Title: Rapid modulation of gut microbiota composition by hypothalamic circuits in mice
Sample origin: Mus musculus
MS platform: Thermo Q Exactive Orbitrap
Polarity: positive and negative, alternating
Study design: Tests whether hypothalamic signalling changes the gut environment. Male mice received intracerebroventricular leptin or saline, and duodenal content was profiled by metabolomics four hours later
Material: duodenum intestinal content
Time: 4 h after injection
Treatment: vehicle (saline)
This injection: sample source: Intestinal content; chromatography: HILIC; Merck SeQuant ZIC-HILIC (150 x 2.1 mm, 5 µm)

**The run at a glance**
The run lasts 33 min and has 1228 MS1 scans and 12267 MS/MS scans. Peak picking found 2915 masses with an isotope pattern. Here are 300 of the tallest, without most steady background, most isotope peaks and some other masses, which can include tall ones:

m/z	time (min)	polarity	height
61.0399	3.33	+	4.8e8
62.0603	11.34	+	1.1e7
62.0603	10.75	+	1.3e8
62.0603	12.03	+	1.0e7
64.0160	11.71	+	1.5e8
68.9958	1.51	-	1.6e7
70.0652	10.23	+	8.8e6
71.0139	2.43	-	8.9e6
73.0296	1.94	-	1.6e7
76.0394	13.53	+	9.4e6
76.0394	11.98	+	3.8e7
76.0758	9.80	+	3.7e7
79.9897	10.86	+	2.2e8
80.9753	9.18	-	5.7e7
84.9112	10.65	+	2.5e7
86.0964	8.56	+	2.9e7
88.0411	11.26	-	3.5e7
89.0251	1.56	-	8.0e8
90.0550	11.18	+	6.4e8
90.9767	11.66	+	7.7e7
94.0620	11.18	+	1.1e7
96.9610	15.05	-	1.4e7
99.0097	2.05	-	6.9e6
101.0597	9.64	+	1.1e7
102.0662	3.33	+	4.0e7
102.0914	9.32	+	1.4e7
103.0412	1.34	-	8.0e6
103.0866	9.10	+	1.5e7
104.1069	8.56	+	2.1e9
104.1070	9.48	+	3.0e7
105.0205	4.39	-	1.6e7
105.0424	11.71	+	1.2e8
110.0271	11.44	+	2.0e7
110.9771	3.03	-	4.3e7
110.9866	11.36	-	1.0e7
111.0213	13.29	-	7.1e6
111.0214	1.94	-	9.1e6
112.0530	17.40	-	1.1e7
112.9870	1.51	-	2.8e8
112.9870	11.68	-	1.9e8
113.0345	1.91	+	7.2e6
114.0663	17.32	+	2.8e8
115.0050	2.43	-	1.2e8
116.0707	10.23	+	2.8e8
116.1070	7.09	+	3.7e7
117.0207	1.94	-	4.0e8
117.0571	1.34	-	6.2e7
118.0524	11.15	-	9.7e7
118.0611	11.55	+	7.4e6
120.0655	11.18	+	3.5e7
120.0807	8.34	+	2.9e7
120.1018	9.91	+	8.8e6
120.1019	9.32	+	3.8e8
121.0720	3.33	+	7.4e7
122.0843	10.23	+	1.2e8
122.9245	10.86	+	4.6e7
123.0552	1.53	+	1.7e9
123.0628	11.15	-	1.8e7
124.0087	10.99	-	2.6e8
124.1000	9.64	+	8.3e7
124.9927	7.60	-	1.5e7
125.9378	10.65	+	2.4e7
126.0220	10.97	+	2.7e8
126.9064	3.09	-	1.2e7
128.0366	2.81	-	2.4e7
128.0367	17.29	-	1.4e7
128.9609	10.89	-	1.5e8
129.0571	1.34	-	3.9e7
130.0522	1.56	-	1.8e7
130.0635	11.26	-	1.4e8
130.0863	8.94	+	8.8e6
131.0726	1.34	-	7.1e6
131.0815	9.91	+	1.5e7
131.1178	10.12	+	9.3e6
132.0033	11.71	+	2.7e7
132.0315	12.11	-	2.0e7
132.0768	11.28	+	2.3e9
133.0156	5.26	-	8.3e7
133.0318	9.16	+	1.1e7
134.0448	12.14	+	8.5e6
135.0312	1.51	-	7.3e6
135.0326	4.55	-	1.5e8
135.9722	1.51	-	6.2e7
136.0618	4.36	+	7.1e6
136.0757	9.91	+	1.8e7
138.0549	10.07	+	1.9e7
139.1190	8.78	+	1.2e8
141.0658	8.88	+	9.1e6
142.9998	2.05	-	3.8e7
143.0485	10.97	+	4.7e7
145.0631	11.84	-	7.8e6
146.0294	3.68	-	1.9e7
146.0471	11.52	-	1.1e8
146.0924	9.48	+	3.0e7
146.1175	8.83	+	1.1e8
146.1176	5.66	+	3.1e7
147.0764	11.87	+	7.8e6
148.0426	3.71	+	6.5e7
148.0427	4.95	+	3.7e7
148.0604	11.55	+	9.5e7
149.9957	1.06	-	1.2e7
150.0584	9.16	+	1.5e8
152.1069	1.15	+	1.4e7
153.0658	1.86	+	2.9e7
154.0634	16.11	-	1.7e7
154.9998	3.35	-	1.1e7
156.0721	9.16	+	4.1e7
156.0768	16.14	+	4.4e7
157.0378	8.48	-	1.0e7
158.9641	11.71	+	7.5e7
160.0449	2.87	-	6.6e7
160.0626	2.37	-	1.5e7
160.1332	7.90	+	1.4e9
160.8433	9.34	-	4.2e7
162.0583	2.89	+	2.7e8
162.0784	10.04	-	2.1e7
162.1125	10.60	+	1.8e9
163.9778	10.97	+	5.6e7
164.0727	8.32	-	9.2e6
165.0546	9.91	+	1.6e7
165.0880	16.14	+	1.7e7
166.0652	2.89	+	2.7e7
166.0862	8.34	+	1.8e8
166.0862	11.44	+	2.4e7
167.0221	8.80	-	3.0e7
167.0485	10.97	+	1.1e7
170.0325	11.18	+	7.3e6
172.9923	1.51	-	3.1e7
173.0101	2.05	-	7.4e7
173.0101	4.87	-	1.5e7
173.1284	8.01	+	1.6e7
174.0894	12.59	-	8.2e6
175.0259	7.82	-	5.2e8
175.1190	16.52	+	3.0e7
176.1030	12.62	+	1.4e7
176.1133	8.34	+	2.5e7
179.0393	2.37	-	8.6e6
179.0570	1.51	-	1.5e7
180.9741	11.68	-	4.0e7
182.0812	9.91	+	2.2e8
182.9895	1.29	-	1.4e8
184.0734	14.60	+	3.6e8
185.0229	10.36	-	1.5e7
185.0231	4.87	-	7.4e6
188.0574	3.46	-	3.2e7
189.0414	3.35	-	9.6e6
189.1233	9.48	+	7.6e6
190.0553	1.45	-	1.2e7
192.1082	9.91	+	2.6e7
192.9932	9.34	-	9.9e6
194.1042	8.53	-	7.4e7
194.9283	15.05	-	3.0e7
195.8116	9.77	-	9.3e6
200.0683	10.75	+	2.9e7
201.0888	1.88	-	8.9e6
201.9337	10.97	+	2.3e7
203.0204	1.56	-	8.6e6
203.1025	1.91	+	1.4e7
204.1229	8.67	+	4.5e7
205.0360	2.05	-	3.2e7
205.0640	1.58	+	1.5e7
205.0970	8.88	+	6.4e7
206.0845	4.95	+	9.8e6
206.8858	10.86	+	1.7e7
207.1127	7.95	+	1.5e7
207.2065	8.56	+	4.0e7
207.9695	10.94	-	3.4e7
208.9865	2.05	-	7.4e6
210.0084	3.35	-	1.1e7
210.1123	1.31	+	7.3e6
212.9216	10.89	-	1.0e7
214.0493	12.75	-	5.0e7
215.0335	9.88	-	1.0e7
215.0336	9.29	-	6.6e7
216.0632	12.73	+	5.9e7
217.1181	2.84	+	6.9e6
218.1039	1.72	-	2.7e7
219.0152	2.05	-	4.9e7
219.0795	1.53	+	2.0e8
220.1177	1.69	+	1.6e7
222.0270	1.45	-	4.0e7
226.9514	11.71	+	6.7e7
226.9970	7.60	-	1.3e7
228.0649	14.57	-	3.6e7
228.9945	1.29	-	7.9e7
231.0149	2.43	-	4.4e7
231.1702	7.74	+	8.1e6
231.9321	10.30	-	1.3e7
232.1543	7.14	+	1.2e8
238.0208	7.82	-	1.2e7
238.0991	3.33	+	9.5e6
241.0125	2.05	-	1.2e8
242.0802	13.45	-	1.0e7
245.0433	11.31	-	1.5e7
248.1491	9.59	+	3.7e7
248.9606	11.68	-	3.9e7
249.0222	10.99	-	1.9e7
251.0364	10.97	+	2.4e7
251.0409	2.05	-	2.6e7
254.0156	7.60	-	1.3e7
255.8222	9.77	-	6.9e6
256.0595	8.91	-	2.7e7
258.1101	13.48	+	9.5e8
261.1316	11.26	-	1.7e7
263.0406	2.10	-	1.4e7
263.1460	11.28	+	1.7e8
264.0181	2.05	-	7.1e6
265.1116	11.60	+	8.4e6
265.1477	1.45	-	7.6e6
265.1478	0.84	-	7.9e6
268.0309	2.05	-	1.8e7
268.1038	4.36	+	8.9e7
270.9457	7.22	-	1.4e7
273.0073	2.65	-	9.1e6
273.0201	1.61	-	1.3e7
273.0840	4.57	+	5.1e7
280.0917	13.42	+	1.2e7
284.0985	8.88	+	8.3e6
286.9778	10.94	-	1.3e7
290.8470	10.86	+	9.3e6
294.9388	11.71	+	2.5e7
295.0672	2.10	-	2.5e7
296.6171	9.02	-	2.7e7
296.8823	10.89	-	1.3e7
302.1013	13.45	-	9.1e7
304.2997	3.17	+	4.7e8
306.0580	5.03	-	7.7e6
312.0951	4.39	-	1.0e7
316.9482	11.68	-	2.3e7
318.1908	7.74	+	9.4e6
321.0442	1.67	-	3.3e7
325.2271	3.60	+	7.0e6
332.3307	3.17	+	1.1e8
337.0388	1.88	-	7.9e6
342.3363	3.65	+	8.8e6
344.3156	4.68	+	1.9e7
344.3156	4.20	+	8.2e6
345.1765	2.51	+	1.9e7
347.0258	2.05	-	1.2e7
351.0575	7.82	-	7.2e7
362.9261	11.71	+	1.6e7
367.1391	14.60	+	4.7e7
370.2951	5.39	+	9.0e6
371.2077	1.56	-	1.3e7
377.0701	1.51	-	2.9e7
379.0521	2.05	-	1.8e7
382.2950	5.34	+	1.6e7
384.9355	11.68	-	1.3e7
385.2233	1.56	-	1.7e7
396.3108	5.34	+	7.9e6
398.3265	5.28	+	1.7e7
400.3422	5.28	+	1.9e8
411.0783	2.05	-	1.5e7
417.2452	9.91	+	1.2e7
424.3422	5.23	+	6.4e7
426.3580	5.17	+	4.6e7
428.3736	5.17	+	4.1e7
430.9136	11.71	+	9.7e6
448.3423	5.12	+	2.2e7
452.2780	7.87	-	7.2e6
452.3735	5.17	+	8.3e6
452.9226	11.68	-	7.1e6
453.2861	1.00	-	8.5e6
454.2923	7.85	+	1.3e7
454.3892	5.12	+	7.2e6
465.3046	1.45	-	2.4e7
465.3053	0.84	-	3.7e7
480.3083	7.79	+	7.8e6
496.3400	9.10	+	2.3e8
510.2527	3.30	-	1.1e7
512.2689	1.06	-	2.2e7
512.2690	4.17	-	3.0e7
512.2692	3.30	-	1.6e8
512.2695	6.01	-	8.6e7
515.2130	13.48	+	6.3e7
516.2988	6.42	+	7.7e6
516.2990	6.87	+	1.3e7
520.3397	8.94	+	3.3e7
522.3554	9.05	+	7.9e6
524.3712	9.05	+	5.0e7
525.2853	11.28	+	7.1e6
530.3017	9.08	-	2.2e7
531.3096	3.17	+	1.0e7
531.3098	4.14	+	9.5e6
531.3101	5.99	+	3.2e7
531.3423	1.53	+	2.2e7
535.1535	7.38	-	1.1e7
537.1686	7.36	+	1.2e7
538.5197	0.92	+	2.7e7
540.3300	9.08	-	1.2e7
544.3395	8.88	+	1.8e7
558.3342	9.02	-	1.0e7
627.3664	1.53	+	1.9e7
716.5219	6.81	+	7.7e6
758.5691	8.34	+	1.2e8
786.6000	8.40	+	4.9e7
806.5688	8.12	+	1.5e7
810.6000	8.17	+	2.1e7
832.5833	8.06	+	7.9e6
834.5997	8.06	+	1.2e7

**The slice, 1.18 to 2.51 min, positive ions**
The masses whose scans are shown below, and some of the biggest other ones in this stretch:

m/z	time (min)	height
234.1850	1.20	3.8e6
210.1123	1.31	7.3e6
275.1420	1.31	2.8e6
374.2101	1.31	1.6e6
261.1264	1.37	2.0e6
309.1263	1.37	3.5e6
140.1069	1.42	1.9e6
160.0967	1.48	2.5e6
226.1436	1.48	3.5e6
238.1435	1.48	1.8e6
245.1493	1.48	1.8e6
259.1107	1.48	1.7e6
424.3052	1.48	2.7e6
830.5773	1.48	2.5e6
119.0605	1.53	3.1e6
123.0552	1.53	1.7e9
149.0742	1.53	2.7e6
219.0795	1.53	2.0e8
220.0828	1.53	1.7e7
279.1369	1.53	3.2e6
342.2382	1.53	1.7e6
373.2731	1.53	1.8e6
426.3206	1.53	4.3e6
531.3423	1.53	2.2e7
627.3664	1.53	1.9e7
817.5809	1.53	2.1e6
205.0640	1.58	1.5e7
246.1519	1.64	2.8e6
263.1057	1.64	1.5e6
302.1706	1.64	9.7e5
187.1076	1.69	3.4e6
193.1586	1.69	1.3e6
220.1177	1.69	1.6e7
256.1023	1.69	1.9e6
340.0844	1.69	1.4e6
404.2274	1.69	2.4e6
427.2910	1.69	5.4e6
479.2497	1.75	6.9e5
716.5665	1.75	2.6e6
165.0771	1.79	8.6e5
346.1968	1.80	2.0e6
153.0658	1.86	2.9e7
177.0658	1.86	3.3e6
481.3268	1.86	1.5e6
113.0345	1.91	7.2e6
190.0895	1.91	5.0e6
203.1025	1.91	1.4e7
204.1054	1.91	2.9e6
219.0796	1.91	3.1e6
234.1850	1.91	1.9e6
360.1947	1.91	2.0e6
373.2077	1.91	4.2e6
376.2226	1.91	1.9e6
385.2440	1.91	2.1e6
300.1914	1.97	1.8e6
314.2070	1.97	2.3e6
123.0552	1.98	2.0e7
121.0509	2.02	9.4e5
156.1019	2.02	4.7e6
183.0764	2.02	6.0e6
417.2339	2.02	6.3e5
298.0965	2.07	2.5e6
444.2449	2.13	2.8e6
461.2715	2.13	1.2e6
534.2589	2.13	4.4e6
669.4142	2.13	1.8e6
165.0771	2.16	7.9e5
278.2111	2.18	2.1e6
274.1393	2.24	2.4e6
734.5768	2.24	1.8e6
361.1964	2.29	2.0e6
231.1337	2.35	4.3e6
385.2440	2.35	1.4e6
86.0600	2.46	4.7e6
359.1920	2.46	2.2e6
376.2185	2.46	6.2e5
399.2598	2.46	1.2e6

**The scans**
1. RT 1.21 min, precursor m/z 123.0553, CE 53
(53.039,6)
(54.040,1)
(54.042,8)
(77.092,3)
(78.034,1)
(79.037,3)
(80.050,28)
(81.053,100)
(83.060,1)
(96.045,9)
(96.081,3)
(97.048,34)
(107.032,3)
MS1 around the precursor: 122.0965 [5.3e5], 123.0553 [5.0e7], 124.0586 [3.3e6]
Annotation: Composition C6H7N2O+; not identified further. Much of the strong signal is not assigned to this ion.

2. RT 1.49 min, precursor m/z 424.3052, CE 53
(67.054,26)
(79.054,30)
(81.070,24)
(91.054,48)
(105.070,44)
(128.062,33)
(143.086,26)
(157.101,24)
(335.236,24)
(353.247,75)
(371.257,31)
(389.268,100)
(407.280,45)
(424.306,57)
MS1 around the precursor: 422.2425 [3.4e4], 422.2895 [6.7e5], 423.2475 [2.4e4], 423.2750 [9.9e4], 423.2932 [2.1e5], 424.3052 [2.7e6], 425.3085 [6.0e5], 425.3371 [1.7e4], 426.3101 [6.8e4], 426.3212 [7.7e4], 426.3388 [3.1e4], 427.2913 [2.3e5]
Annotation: Composition C24H42NO5+; not identified further.
Assigned peaks: 67.054 C5H7+; 79.054 C6H7+; 81.070 C6H9+; 91.054 C7H7+; 105.070 C8H9+; 128.062 C10H8+•; 143.086 C11H11+; 157.101 C12H13+; 353.247 C24H33O2+; 389.268 C24H37O4+ (loss of H2O + NH3); 407.280 C24H39O5+ (loss of NH3); 424.306 C24H42NO5+ precursor

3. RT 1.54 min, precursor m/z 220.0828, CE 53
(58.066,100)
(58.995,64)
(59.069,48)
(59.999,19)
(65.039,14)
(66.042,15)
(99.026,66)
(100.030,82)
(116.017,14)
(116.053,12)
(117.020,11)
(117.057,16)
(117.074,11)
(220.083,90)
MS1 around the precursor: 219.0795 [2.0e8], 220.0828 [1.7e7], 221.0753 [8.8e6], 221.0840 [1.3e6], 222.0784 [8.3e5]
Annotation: C8H15N2O3S+; most likely C8H14N2O3S as [M+H]+. No structure assigned. The selected precursor is its M+1 isotope peak.

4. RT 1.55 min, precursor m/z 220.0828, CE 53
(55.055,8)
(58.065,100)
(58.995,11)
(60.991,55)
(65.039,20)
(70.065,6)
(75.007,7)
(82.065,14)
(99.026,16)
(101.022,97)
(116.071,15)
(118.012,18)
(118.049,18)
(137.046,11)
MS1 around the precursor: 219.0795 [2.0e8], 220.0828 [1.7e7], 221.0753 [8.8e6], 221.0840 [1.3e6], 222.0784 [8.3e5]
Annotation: Ion formula probably C8H15N2O3S+. The selected precursor is its M+1 isotope peak.

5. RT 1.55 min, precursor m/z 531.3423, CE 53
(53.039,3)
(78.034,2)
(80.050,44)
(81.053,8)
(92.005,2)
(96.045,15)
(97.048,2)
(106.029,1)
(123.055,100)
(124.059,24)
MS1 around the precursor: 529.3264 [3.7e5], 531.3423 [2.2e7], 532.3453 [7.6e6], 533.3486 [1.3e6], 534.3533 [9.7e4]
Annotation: Fragments with one fitting formula: 123.055 C6H7N2O+, 96.045 C5H6NO+, 80.050 C5H6N+.

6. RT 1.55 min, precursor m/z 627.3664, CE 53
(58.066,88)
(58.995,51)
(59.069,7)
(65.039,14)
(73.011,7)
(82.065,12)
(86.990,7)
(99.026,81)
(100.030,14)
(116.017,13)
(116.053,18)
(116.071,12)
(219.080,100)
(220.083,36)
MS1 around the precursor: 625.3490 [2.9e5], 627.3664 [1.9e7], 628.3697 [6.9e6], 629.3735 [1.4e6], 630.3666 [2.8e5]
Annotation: Fragments with one fitting formula: 116.071 C5H10NO2+, 82.065 C5H8N+, 65.039 C5H5+, 58.066 C3H8N+.

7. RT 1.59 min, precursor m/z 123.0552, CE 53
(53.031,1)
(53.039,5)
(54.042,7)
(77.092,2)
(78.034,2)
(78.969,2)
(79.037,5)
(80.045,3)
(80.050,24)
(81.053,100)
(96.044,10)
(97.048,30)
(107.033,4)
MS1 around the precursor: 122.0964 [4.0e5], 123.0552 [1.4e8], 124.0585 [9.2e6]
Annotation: Composition C6H7N2O+; not identified further. Much of the strong signal is not assigned to this ion.

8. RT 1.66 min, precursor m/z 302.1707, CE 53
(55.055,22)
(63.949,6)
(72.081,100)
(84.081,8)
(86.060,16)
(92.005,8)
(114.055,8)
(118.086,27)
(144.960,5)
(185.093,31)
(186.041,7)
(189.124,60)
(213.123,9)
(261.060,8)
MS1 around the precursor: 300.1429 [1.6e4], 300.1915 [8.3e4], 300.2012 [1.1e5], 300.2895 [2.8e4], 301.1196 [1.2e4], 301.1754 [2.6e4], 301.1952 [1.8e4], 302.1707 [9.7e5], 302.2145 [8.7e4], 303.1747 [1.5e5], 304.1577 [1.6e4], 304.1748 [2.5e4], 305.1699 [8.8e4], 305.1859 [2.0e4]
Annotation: C13H24N3O5+; most likely C13H23N3O5 as [M+H]+. No structure assigned.
Assigned peaks: 55.055 C4H7+; 72.081 C4H10N+; 84.081 C5H10N+; 86.060 C4H8NO+; 114.055 C5H8NO2+; 118.086 C5H12NO2+; 185.093 C8H13N2O3+; 189.124 C8H17N2O3+; 213.123 C10H17N2O3+ (loss of C3H7NO2)
Ranked candidates for C13H23N3O5 [M+H]+: CC(=O)NC(C)C(=O)NC(C)C(=O)NC(C(=O)O)C(C)C (in silico) (0.14); none of these (0.86)

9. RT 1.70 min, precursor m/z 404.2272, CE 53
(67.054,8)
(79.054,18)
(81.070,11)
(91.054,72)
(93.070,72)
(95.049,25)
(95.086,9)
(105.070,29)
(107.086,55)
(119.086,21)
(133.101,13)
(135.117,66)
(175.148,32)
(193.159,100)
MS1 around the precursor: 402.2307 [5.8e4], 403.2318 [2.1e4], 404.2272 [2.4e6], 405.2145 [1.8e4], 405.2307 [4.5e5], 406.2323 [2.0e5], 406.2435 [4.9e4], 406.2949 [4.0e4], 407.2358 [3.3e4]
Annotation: C19H34NO8+; most likely C19H30O8 as [M+NH4]+. No structure assigned.
Assigned peaks: 67.054 C5H7+; 79.054 C6H7+; 81.070 C6H9+; 91.054 C7H7+; 93.070 C7H9+; 95.049 C6H7O+; 95.086 C7H11+; 105.070 C8H9+; 107.086 C8H11+; 119.086 C9H11+; 133.101 C10H13+; 135.117 C10H15+; 175.148 C13H19+; 193.159 C13H21O+

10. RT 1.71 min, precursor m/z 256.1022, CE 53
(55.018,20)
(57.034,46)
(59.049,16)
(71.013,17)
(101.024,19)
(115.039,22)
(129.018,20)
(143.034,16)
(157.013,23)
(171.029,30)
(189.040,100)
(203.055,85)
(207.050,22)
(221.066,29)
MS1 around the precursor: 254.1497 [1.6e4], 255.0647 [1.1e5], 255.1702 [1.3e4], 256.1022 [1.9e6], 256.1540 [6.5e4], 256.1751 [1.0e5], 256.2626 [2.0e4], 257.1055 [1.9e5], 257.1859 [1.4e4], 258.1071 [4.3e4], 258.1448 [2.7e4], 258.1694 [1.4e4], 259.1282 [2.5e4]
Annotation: C8H18NO8+; most likely C8H14O8 as [M+NH4]+. No structure assigned.
Assigned peaks: 55.018 C3H3O+; 57.034 C3H5O+; 59.049 C3H7O+; 71.013 C3H3O2+; 101.024 C4H5O3+; 115.039 C5H7O3+; 129.018 C5H5O4+; 143.034 C6H7O4+; 157.013 C6H5O5+; 171.029 C7H7O5+; 189.040 C7H9O6+; 203.055 C8H11O6+ (loss of 2 H2O + NH3); 207.050 C7H11O7+; 221.066 C8H13O7+ (loss of H2O + NH3)
Ranked candidates for C8H14O8 [M+NH4]+: mucic acid dimethyl ester, COC(=O)C(O)C(O)C(O)C(O)C(=O)OC (0.07); COC1(O)C(O)C(O)OC1(CO)OC(C)=O (0.03); none of these (0.90)

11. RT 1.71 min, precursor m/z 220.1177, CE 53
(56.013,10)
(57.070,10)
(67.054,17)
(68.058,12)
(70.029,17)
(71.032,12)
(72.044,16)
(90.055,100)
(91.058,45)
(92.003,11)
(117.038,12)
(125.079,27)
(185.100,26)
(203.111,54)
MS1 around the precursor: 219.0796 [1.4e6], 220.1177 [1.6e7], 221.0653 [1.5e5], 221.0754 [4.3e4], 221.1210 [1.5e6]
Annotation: [M+H]+ of C9H17NO5, probably pantothenic acid, CC(C)(CO)C(O)C(=O)NCCC(=O)O. Much of the strong signal is not assigned to this ion.

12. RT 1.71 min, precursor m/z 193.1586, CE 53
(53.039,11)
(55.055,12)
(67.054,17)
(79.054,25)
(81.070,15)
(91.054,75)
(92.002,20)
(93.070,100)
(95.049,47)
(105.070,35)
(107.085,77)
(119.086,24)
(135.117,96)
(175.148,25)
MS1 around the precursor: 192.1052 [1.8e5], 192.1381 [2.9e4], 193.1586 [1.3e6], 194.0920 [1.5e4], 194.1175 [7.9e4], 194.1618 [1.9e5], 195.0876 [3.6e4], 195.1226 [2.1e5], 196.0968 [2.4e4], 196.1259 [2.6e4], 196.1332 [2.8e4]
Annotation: Elutes with scan 9, whose fragments include this mass, so it may be a piece formed before the scan. From this scan alone: Composition C13H21O+; not identified further.
Assigned peaks: 53.039 C4H5+; 55.055 C4H7+; 67.054 C5H7+; 79.054 C6H7+; 81.070 C6H9+; 91.054 C7H7+; 93.070 C7H9+; 95.049 C6H7O+ (loss of C7H14); 105.070 C8H9+ (loss of C5H12O); 107.085 C8H11+ (loss of C5H10O); 119.086 C9H11+ (loss of C4H10O); 135.117 C10H15+ (loss of C3H6O); 175.148 C13H19+ (loss of H2O)

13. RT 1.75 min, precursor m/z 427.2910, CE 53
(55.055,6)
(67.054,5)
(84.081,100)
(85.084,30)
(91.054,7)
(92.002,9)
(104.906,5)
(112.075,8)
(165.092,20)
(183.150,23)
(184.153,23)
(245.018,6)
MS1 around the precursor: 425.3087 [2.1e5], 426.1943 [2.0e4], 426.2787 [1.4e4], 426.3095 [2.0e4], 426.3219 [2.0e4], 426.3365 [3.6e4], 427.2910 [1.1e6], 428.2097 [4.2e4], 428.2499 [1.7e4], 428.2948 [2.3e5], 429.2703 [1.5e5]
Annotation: Tentative formulas, best first: C21H39N4O5+, score 0.42. Fragments with one fitting formula: 165.092 C10H13O2+, 91.054 C7H7+, 84.081 C5H10N+, 67.054 C5H7+, 55.055 C4H7+. Commonly read as 84.081 (lysine or pipecolate immonium), though other structures fit.

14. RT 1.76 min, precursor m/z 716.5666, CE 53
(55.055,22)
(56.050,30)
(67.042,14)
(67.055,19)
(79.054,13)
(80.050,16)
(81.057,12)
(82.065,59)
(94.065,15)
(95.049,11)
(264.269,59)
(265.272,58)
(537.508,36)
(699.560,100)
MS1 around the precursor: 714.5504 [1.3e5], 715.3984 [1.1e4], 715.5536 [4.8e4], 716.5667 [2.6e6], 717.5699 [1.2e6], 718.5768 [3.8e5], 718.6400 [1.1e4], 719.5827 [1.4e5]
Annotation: Ion formula probably C40H78NO9+.
Assigned peaks: 55.055 C4H7+; 56.050 C3H6N+; 67.055 C5H7+; 79.054 C6H7+; 80.050 C5H6N+; 82.065 C5H8N+; 94.065 C6H8N+; 95.049 C6H7O+; 264.269 C18H34N+

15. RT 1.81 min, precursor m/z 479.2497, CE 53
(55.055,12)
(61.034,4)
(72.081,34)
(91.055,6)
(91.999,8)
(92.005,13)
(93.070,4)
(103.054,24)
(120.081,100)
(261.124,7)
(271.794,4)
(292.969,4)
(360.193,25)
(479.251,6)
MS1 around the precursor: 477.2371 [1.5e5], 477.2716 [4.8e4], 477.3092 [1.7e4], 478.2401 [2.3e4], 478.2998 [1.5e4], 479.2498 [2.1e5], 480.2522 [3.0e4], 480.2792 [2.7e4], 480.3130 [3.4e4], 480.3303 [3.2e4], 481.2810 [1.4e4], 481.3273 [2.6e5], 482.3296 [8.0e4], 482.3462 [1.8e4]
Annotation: C23H35N4O7+; most likely C23H34N4O7 as [M+H]+. No structure assigned.
Assigned peaks: 55.055 C4H7+; 72.081 C4H10N+; 91.055 C7H7+; 91.999 CH2NO4+; 103.054 C8H7+; 120.081 C8H10N+; 261.124 C14H17N2O3+; 360.193 C19H26N3O4+; 479.251 C23H35N4O7+ precursor

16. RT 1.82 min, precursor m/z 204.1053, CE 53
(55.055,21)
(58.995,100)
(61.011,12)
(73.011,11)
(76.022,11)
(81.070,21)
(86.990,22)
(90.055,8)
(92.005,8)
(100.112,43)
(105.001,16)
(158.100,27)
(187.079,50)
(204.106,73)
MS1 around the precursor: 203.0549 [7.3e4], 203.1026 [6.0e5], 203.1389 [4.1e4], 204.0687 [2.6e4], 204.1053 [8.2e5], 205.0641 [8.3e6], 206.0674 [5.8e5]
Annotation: C9H18NO2S+; most likely C9H17NO2S as [M+H]+. No structure assigned.
Assigned peaks: 55.055 C4H7+; 58.995 C2H3S+; 61.011 C2H5S+; 73.011 C3H5S+; 76.022 C2H6NS+; 81.070 C6H9+; 86.990 C3H3OS+; 90.055 C3H8NO2+; 100.112 C6H14N+; 105.001 C3H5O2S+ (loss of C6H13N); 158.100 C8H16NS+ (loss of CH2O2); 187.079 C9H15O2S+ (loss of NH3); 204.106 C9H18NO2S+ precursor
Ranked candidates for C9H17NO2S [M+H]+: 2-pentyl-1,3-thiazolidine-4-carboxylic acid, CCCCCC1NC(C(=O)O)CS1 (0.28); 2-pentan-2-yl-1,3-thiazolidine-4-carboxylic acid, CCCC(C)C1NC(C(=O)O)CS1 (0.07); none of these (0.65)

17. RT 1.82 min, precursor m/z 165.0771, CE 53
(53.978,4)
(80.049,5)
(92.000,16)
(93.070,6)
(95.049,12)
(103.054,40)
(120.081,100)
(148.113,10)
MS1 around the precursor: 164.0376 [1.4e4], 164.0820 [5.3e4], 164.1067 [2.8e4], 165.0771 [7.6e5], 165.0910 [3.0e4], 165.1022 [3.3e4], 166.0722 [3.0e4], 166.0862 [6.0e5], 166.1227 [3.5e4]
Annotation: Composition C7H9N4O+; not identified further. A better scan would help confirm this. Much of the strong signal is not assigned to this ion.

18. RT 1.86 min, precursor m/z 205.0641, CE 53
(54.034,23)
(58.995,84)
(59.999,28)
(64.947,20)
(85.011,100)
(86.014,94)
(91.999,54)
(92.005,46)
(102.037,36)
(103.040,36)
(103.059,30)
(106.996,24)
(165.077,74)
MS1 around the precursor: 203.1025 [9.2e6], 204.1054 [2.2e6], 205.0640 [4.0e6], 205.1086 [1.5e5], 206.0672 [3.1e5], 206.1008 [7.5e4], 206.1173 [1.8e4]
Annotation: Composition C7H13N2O3S+; not identified further.

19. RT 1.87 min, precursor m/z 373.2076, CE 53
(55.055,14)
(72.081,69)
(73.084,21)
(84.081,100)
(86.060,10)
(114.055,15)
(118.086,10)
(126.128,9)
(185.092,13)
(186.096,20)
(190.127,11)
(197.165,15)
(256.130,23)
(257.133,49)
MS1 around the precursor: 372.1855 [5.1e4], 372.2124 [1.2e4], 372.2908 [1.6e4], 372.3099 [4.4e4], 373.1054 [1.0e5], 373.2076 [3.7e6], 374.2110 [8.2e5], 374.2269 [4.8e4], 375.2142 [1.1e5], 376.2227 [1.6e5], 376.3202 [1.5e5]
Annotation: C16H29N4O6+; most likely C16H28N4O6 as [M+H]+. No structure assigned. A better scan would help confirm this.
Assigned peaks: 55.055 C4H7+; 72.081 C4H10N+; 84.081 C5H10N+; 86.060 C4H8NO+; 114.055 C5H8NO2+; 118.086 C5H12NO2+; 126.128 C8H16N+; 185.092 C8H13N2O3+; 197.165 C11H21N2O+; 256.130 C11H18N3O4+
Ranked candidates for C16H28N4O6 [M+H]+: CC(=O)NC(C)C(=O)NC(C)C(=O)NC(C)C(=O)NC(C(=O)O)C(C)C (in silico) (0.15); CC(=O)NC(C)C(=O)NC(C)C(=O)NC(C(=O)NC(C)C(=O)O)C(C)C (0.03); none of these (0.82)

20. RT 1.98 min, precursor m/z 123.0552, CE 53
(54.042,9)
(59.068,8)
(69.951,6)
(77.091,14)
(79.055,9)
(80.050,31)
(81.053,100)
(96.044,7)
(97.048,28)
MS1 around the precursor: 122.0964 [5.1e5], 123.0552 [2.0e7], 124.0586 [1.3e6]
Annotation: Composition C6H7N2O+; not identified further. Much of the strong signal is not assigned to this ion.

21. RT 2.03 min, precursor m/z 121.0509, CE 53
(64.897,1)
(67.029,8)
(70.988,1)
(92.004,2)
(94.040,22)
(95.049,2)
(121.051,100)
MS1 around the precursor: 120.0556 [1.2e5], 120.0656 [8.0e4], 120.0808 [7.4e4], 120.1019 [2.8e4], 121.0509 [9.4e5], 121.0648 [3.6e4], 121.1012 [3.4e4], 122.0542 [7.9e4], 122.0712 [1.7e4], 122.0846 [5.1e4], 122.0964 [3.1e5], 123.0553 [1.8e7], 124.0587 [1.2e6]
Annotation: C5H5N4+; most likely C5H4N4 as [M+H]+. No structure assigned.
Assigned peaks: 67.029 C3H3N2+ (loss of C2H2N2); 94.040 C4H4N3+ (loss of HCN); 121.051 C5H5N4+ precursor
Ranked candidates for C5H4N4 [M+H]+: Purine, c1ncc2nc[nH]c2n1 (0.21); none of these (0.79)

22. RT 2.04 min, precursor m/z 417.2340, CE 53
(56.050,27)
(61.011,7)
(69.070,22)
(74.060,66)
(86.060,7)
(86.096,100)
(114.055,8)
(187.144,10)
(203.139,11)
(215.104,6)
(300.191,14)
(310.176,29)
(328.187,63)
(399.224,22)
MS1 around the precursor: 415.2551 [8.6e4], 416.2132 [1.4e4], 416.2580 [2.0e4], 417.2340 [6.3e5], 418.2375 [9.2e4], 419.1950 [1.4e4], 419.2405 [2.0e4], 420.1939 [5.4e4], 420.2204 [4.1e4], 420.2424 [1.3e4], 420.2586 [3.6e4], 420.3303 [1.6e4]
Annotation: C18H33N4O7+; most likely C18H32N4O7 as [M+H]+. No structure assigned. Likely class: Carboxylic acids and derivatives.
Assigned peaks: 56.050 C3H6N+; 69.070 C5H9+; 74.060 C3H8NO+; 86.060 C4H8NO+; 86.096 C5H12N+; 114.055 C5H8NO2+; 187.144 C9H19N2O2+; 203.139 C9H19N2O3+; 215.104 C9H15N2O4+; 300.191 C14H26N3O4+; 310.176 C15H24N3O4+; 328.187 C15H26N3O5+ (loss of C3H7NO2); 399.224 C18H31N4O6+ (loss of H2O)
Ranked candidates for C18H32N4O7 [M+H]+: CCC(C)C(NC(=O)C(NC(=O)C(C)NC(C)=O)C(C)O)C(=O)NC(C)C(=O)O (in silico) (0.17); none of these (0.83)

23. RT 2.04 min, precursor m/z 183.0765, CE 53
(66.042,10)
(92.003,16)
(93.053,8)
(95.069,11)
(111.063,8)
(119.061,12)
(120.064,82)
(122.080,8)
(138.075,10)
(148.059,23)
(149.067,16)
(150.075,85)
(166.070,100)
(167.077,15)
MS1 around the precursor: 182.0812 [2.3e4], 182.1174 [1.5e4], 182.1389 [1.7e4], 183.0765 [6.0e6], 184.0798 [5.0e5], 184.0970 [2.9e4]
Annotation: Composition C8H11N2O3+; not identified further. A better scan would help confirm this. Much of the strong signal is not assigned to this ion.

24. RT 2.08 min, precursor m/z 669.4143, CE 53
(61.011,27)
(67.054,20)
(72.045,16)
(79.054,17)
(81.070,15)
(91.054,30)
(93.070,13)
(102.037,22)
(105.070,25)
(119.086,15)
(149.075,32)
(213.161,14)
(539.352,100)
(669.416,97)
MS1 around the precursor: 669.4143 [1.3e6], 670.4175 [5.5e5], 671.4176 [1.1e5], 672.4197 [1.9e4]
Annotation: C35H61N2O8S+; most likely C35H60N2O8S as [M+H]+. No structure assigned.
Assigned peaks: 61.011 C2H5S+; 67.054 C5H7+; 72.045 C3H6NO+; 79.054 C6H7+; 81.070 C6H9+; 91.054 C7H7+; 93.070 C7H9+; 102.037 C4H8NS+; 105.070 C8H9+; 119.086 C9H11+; 149.075 C5H13N2OS+; 539.352 C29H51N2O5S+; 669.416 C35H61N2O8S+ precursor
Ranked candidates for C35H60N2O8S [M+H]+: CC(CCC(=O)SCCNC(=O)CCNC(=O)C(O)C(C)(C)CO)C1CCC2C3C(O)CC4CC(O)CCC4(C)C3CC(O)C12C (in silico) (0.17); none of these (0.83)

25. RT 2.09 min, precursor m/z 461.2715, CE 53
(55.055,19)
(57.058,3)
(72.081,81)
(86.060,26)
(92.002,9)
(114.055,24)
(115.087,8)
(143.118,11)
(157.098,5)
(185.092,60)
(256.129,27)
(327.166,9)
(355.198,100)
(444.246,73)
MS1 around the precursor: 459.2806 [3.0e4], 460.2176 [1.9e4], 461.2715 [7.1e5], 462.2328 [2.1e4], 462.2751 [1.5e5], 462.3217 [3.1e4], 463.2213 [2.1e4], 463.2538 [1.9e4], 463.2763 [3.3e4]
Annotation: C19H37N6O7+; most likely C19H33N5O7 as [M+NH4]+. No structure assigned.
Assigned peaks: 55.055 C4H7+; 72.081 C4H10N+; 86.060 C4H8NO+; 114.055 C5H8NO2+; 115.087 C5H11N2O+; 143.118 C7H15N2O+; 157.098 C7H13N2O2+; 185.092 C8H13N2O3+; 256.129 C11H18N3O4+; 327.166 C14H23N4O5+; 355.198 C16H27N4O5+; 444.246 C19H34N5O7+ (loss of NH3)
Ranked candidates for C19H33N5O7 [M+NH4]+: CC(=O)NC(C)C(=O)NC(C)C(=O)NC(C)C(=O)NC(C(=O)NC(C)C(=O)O)C(C)C (in silico) (0.15); none of these (0.85)

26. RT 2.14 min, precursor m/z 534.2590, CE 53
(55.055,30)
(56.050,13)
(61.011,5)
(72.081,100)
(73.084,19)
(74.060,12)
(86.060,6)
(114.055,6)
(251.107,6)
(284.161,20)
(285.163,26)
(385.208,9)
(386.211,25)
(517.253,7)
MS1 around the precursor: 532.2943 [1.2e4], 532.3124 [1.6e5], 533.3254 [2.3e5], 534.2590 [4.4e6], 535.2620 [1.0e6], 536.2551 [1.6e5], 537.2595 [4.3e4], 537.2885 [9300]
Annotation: Ion formula probably C22H40N5O8S+.
Assigned peaks: 55.055 C4H7+; 56.050 C3H6N+; 61.011 C2H5S+; 72.081 C4H10N+; 74.060 C3H8NO+; 86.060 C4H8NO+; 114.055 C5H8NO2+; 284.161 C13H22N3O4+; 385.208 C17H29N4O6+; 386.211 C18H32N3O4S+

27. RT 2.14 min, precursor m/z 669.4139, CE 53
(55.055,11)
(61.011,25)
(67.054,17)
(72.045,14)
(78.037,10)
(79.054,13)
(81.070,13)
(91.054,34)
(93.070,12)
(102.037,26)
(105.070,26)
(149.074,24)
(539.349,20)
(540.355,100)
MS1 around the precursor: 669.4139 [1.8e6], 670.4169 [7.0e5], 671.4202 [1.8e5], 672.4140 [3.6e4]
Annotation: C35H61N2O8S+; most likely C35H60N2O8S as [M+H]+. No structure assigned. A better scan would help confirm this.
Assigned peaks: 55.055 C4H7+; 61.011 C2H5S+; 67.054 C5H7+; 72.045 C3H6NO+; 78.037 C2H8NS+; 79.054 C6H7+; 81.070 C6H9+; 91.054 C7H7+; 93.070 C7H9+; 102.037 C4H8NS+; 105.070 C8H9+; 149.074 C5H13N2OS+; 539.349 C32H47N2O5+; 540.355 C29H50NO8+
Ranked candidates for C35H60N2O8S [M+H]+: CC(CCC(=O)SCCNC(=O)CCNC(=O)C(O)C(C)(C)CO)C1CCC2C3C(O)CC4CC(O)CCC4(C)C3CC(O)C12C (in silico) (0.14); none of these (0.86)

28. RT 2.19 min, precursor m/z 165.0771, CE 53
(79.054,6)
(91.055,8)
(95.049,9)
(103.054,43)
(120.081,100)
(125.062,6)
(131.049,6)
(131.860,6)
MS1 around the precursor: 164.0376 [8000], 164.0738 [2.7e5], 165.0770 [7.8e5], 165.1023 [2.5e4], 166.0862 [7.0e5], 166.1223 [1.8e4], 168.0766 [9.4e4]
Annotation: Composition C7H9N4O+; not identified further. A better scan would help confirm this. Much of the strong signal is not assigned to this ion.

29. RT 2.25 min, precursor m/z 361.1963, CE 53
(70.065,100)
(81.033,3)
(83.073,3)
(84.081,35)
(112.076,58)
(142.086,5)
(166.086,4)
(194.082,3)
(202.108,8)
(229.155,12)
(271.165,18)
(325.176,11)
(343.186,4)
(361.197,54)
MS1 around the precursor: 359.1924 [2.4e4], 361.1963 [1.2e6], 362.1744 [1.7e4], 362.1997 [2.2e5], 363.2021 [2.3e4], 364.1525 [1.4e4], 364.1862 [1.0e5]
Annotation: Tentative formulas, best first: C16H29N2O7+, score 0.86. If right, neutral C16H28N2O7, [M+H]+. If C16H29N2O7+: assigned ions: 325.176 C16H25N2O5+, 271.165 C13H23N2O4+, 229.155 C11H21N2O3+, 202.108 C9H16NO4+, 166.086 C9H12NO2+, 142.086 C7H12NO2+, 112.076 C6H10NO+, 84.081 C5H10N+, 70.065 C4H8N+. Mass differences fit 2 H2O to 325.176, C5H8O4 to 229.155.

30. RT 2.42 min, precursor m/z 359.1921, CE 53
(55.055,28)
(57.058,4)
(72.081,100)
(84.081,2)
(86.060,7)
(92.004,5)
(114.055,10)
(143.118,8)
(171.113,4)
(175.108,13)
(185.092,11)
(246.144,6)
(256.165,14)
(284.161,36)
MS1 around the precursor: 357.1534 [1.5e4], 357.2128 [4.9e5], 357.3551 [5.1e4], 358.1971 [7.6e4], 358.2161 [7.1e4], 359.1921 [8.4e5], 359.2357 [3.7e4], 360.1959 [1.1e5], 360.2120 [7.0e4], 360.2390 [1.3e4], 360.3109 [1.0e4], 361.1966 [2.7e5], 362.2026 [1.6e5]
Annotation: C15H27N4O6+; most likely C15H26N4O6 as [M+H]+. No structure assigned. Likely class: Polypeptides.
Assigned peaks: 55.055 C4H7+; 72.081 C4H10N+; 86.060 C4H8NO+; 114.055 C5H8NO2+; 143.118 C7H15N2O+; 171.113 C8H15N2O2+; 175.108 C7H15N2O3+; 185.092 C8H13N2O3+; 246.144 C10H20N3O4+; 256.165 C12H22N3O3+; 284.161 C13H22N3O4+ (loss of C2H5NO2)
Ranked candidates for C15H26N4O6 [M+H]+: CC(=O)NC(C)C(=O)NC(C)C(=O)NC(C(=O)NCC(=O)O)C(C)C (in silico) (0.20); none of these (0.80)

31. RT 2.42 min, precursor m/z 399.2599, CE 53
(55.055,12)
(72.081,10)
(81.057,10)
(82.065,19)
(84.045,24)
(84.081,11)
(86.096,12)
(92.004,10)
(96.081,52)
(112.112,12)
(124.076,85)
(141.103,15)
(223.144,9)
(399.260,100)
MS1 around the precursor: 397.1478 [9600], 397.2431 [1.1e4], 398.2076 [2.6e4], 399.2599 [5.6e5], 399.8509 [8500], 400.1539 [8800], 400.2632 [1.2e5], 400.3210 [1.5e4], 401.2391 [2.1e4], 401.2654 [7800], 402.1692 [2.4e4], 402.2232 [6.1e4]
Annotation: Ion C19H35N4O5+; neutral C19H34N4O5, RDBE 5; structure open.
Assigned peaks: 55.055 C4H7+; 72.081 C4H10N+; 82.065 C5H8N+; 84.045 C4H6NO+; 84.081 C5H10N+; 86.096 C5H12N+; 96.081 C6H10N+; 112.112 C7H14N+; 124.076 C7H10NO+; 141.103 C7H13N2O+; 223.144 C12H19N2O2+; 399.260 C19H35N4O5+ precursor

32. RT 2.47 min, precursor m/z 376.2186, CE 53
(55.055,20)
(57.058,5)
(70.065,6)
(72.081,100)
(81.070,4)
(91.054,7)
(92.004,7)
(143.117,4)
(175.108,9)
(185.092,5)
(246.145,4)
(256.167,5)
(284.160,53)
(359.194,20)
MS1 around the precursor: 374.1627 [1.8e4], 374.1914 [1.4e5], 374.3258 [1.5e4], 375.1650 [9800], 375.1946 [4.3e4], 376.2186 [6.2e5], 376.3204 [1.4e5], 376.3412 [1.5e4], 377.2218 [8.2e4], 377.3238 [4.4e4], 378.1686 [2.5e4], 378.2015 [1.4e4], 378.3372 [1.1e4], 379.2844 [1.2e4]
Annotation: Appears at about the same time as scan 30, and together they fit one molecule, C15H26N4O6, as [M+H]+ there and [M+NH4]+ here. So this ion is probably C15H30N5O6+.
Assigned peaks: 55.055 C4H7+; 70.065 C4H8N+; 72.081 C4H10N+; 91.054 C7H7+; 143.117 C7H15N2O+; 175.108 C7H15N2O3+; 185.092 C8H13N2O3+; 256.167 C12H22N3O3+; 284.160 C13H22N3O4+ (loss of C2H8N2O2)
Ranked candidates for C15H26N4O6 [M+NH4]+: CC(=O)NC(C)C(=O)NC(C)C(=O)NC(C(=O)NCC(=O)O)C(C)C (in silico) (0.18); none of these (0.82)

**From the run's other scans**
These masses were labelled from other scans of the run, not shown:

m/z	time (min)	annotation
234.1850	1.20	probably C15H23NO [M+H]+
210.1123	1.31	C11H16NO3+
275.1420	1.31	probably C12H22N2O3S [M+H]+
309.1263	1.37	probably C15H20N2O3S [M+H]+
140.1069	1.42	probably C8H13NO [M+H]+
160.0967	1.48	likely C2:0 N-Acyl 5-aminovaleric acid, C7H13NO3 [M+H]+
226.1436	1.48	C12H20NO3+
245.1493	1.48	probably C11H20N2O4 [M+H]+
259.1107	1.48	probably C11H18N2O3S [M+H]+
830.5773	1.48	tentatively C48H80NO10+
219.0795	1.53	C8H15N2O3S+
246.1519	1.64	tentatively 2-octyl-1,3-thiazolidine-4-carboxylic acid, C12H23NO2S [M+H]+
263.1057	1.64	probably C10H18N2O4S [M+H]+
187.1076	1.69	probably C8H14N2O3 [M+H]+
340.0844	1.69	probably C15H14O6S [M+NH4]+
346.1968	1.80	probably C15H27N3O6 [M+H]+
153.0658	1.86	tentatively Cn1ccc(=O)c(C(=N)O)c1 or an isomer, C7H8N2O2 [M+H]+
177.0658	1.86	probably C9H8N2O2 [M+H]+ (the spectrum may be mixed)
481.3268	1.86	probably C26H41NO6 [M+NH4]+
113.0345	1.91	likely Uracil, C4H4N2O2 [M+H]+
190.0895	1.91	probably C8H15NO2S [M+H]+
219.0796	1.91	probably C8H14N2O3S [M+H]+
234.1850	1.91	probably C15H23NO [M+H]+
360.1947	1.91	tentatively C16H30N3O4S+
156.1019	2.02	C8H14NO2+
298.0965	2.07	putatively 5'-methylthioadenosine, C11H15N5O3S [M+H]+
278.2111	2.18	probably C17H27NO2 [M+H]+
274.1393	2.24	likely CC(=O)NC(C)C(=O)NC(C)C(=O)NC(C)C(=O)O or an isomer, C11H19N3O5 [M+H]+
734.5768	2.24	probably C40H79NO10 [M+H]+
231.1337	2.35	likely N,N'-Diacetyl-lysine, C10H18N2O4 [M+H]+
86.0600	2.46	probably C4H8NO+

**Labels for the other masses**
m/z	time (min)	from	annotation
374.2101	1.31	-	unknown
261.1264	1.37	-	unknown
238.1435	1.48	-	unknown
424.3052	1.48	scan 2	C24H42NO5+
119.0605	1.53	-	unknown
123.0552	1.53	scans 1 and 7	probably C6H7N2O+ (the spectrum may be mixed)
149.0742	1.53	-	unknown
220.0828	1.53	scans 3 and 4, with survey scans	probably an isotope peak of 219.0795
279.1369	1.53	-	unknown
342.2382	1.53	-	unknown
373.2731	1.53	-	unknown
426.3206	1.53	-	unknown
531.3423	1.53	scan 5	unknown
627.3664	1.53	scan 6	unknown
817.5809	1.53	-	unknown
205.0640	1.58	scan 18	probably C7H13N2O3S+
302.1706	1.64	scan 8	probably C13H23N3O5 [M+H]+
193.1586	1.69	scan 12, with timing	C13H21O+, probably an in-source fragment of the molecule that gives 404.2274 (C19H30O8)
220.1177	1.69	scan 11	likely pantothenic acid, C9H17NO5 [M+H]+ (the spectrum may be mixed)
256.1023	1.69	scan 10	probably C8H14O8 [M+NH4]+
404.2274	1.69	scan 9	probably C19H30O8 [M+NH4]+
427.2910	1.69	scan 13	unknown
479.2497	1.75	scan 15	probably C23H34N4O7 [M+H]+
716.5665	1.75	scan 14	tentatively C40H78NO9+
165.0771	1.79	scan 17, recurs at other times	probably C7H9N4O+ (the spectrum may be mixed) (perhaps background, or a peak's tail)
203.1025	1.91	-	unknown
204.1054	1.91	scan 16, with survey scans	probably an isotope peak of 203.1025, and not the ion that its scan alone suggests
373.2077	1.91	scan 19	probably C16H28N4O6 [M+H]+
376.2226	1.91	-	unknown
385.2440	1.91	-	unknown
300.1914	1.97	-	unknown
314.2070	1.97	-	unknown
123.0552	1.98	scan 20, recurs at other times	probably C6H7N2O+ (the spectrum may be mixed) (perhaps background, or a peak's tail)
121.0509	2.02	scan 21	probably C5H4N4 [M+H]+
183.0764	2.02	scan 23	probably C8H11N2O3+ (the spectrum may be mixed)
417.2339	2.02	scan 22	probably C18H32N4O7 [M+H]+
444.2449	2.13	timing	probably [M+H]+ of the molecule that gives 461.2715 (C19H33N5O7)
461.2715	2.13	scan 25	probably C19H33N5O7 [M+NH4]+
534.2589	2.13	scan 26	tentatively C22H40N5O8S+
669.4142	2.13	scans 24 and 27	probably C35H60N2O8S [M+H]+
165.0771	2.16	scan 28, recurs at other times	probably C7H9N4O+ (the spectrum may be mixed) (perhaps background, or a peak's tail)
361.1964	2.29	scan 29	unknown
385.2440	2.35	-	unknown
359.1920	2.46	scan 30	probably C15H26N4O6 [M+H]+
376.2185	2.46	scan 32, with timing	probably [M+NH4]+ of the molecule that gives 359.1920 (C15H26N4O6)
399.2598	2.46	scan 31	C19H35N4O5+

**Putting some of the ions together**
- At 1.69 min, 2 masses probably come from one molecule, C19H30O8: 404.2274 [M+NH4]+ and 193.1586 fragment.
- At 2.13 min, 2 masses probably come from one molecule, C19H33N5O7: 461.2715 [M+NH4]+ and 444.2449 [M+H]+.
- At 2.46 min, 2 masses probably come from one molecule, C15H26N4O6: 359.1920 [M+H]+ and 376.2185 [M+NH4]+.